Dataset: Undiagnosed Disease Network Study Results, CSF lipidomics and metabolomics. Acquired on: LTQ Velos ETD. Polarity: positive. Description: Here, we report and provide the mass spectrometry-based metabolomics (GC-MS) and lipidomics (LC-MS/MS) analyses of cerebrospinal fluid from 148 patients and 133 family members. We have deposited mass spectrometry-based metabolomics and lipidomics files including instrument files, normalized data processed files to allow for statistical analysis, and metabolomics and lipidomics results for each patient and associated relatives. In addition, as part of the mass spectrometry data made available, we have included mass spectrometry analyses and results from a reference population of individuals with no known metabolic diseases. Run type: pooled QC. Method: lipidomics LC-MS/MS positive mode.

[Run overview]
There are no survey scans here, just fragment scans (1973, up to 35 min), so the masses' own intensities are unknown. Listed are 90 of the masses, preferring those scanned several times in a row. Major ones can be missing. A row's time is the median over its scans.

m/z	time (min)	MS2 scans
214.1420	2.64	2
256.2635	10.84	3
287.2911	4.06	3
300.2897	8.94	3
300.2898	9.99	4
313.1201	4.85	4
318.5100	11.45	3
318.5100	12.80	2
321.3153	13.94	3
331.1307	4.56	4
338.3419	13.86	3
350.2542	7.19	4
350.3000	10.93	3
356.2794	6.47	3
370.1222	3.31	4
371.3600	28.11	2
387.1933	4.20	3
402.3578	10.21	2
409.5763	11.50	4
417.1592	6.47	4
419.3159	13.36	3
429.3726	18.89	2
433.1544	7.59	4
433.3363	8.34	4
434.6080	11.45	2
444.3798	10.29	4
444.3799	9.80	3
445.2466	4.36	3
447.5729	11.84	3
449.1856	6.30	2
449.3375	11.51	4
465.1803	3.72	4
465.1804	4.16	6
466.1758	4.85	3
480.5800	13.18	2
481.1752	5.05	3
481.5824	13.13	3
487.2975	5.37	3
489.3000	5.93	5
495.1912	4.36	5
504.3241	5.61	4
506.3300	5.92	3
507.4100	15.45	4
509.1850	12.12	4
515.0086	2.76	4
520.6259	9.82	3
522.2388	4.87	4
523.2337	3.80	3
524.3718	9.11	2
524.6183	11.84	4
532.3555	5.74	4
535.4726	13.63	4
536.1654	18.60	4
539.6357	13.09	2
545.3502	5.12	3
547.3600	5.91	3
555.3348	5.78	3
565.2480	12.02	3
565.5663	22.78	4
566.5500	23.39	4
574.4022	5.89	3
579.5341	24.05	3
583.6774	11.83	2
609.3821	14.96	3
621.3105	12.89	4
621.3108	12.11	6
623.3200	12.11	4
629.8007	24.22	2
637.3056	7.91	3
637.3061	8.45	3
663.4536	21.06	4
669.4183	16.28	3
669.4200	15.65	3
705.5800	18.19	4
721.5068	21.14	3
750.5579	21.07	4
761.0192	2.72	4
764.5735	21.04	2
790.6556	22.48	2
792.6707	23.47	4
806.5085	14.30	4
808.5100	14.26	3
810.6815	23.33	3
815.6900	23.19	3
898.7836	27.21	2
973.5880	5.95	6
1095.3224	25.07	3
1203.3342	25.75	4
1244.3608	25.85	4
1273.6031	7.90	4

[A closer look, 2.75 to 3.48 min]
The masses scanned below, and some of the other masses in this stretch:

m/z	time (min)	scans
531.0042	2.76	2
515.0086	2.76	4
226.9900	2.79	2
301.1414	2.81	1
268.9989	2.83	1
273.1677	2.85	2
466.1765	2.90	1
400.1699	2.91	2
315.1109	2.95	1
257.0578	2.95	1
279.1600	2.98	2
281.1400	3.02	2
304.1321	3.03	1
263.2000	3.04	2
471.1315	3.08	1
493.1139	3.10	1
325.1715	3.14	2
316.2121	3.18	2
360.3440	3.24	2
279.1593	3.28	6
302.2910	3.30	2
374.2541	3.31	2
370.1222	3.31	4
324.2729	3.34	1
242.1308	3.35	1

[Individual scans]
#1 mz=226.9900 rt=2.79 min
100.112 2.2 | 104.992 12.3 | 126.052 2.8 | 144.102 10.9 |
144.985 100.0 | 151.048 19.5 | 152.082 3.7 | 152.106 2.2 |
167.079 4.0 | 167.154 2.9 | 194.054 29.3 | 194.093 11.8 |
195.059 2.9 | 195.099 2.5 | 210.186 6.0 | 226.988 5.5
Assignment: Probably not a sample metabolite as such: salt cluster ion, C4H7O5Na4+. A better scan would help confirm this. Estimated probability 0.83.

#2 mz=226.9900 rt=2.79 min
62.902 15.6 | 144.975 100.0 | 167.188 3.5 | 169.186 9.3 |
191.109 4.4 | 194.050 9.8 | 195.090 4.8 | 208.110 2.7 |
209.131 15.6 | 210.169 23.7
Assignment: Probably not a sample metabolite as such: salt cluster ion, C4H7O5Na4+. A better scan would help confirm this. Estimated probability 0.88.

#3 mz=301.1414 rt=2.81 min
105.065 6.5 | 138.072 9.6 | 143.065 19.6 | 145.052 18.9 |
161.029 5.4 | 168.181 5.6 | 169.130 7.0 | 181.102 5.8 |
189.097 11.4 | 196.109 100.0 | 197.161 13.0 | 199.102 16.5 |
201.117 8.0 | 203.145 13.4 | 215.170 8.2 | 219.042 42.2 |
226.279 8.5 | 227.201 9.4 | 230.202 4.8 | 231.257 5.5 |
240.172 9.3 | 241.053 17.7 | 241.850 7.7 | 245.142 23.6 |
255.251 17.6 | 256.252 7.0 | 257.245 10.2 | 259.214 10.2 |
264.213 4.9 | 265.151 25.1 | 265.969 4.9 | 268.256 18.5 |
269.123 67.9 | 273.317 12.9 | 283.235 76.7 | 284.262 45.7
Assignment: Ion formula probably C16H22NaO4+. A better scan would help confirm this.

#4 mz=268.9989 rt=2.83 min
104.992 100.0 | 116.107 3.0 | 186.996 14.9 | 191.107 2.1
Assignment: Probably not a sample metabolite as such: salt cluster ion, C6H9O6Na4+. Estimated probability 0.97.

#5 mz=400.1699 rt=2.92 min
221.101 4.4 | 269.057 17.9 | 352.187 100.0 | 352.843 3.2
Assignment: Ion formula probably C21H26N3O3S+. A better scan would help confirm this.

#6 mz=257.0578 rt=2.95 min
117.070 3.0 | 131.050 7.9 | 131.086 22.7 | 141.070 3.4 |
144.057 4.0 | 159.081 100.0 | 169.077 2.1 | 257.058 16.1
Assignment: Neutral losses: H3PO4 to 159.081. Tentative formulas, best first: C11H14O5P+, score 0.61; C13H14KO3+, score 0.11. If right, neutral C11H13O5P, [M+H]+. If C11H14O5P+: peaks explained: 159.081 C11H11O+, 131.086 C10H11+, 131.050 C9H7O+.

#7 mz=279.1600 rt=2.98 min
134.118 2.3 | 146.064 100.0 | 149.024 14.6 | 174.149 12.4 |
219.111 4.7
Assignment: Ion formula probably C16H23O4+. A better scan would help confirm this.

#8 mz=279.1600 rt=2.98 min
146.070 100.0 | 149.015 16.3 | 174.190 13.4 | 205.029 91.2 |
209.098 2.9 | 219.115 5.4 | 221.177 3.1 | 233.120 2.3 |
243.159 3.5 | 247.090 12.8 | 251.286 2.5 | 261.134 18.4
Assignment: Ion formula probably C16H23O4+. A better scan would help confirm this. Some main peaks are unassigned, so the spectrum may be mixed.

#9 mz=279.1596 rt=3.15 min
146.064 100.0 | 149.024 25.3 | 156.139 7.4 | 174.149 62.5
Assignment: The ion is C16H23O4+. A better scan would help confirm this. Some main peaks are unassigned, so the spectrum may be mixed.

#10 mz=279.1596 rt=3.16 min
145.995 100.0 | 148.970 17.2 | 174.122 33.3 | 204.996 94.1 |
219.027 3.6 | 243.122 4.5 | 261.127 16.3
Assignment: Ion formula probably C16H23O4+. A better scan would help confirm this. Some main peaks are unassigned, so the spectrum may be mixed.

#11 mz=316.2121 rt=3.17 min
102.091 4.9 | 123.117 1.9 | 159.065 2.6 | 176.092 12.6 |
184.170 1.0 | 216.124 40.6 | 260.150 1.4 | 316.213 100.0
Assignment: Tentatively COC(=O)CCC(=O)OCCN1C(C)(C)CC(O)CC1(C)C (C16H29NO5, [M+H]+). Estimated probability 0.64.
Assigned peaks: 102.091 = C5H12NO+ | 123.117 = C9H15+ | 159.065 = C7H11O4+ | 176.092 = C7H14NO4+ | 216.124 = C10H18NO4+ | 316.213 = C16H30NO5+ (precursor)
Candidates for C16H29NO5 [M+H]+, with the chance of each: 0.64 COC(=O)CCC(=O)OCCN1C(C)(C)CC(O)CC1(C)C | 0.06 C=C(CC(=O)OC)OOCCN1C(C)(C)CC(O)CC1(C)C | 0.03 COC(=O)CCC(=O)OCCN1C(C)(C)CCC(O)C1(C)C | 0.27 not listed

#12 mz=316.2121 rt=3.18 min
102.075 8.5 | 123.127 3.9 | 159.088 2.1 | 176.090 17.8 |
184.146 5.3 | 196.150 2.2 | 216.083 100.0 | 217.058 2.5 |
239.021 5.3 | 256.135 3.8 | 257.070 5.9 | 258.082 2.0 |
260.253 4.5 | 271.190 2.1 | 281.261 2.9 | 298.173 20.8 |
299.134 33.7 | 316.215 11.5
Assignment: The ion is C16H30NO5+. A better scan would help confirm this. Some main peaks are unassigned, so the spectrum may be mixed.

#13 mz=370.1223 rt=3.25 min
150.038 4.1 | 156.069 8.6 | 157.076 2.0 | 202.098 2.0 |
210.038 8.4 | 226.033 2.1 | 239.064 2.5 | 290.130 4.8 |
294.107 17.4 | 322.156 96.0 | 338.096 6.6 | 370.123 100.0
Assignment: Tentative formulas, best first: C19H20N3O3S+, score 0.82. If right, neutral C19H19N3O3S, [M+H]+. If C19H20N3O3S+: assigned product ions: 338.096 C18H16N3O2S+, 322.156 C19H20N3O2+, 294.107 C17H16N3S+, 290.130 C18H16N3O+, 210.038 C13H8NS+, 150.038 C8H8NS+.

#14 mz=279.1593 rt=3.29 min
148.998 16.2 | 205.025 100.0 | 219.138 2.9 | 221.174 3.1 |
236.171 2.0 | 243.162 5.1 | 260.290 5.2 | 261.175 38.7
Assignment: The ion is C16H23O4+. A better scan would help confirm this. Some main peaks are unassigned, so the spectrum may be mixed.

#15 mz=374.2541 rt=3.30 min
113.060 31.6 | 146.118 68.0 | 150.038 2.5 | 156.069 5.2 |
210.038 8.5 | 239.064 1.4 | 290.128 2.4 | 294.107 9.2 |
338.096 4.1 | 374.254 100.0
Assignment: No confident match or formula.

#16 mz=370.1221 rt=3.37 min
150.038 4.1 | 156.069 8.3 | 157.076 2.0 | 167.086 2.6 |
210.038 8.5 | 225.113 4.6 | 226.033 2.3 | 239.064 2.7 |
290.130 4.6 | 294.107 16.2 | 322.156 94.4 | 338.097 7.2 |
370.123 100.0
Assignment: Tentative formulas, best first: C19H20N3O3S+, score 0.81. If right, neutral C19H19N3O3S, [M+H]+. If C19H20N3O3S+: assigned product ions: 338.097 C18H16N3O2S+, 322.156 C19H20N3O2+, 294.107 C17H16N3S+, 290.130 C18H16N3O+, 210.038 C13H8NS+, 150.038 C8H8NS+.

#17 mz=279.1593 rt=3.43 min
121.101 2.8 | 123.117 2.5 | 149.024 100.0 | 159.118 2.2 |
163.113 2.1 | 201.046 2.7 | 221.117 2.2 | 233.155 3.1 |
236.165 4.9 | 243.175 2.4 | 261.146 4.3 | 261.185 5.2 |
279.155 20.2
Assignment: C16H23O4+; most likely C16H22O4 as [M+H]+. No structure assigned. Estimated probability 0.74.
Assigned peaks: 149.024 = C8H5O3+

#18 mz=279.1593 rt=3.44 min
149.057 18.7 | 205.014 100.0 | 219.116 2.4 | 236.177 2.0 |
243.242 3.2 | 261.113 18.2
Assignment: The ion is C16H23O4+. A better scan would help confirm this. Some main peaks are unassigned, so the spectrum may be mixed.

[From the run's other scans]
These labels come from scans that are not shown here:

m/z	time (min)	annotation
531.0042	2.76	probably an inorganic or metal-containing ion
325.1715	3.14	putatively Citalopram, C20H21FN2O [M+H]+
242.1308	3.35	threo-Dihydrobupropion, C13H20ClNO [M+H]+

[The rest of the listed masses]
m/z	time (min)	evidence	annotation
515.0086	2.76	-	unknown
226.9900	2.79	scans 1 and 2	probably a salt cluster ion
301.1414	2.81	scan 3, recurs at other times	tentatively C16H22NaO4+ (perhaps background, or a peak's tail)
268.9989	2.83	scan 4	probably a salt cluster ion
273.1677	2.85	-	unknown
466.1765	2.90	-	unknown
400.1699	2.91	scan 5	tentatively C21H26N3O3S+
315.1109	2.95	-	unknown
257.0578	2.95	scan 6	unknown
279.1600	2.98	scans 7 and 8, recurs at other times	tentatively C16H23O4+ (perhaps background, or a peak's tail)
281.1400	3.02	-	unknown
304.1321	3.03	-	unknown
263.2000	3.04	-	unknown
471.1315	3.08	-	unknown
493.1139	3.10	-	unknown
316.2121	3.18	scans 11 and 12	tentatively COC(=O)CCC(=O)OCCN1C(C)(C)CC(O)CC1(C)C, C16H29NO5 [M+H]+, usually a lab contaminant
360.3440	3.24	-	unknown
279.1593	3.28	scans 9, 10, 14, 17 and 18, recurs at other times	probably C16H22O4 [M+H]+ (perhaps background, or a peak's tail)
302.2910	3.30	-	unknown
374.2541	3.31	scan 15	unknown
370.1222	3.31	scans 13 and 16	unknown
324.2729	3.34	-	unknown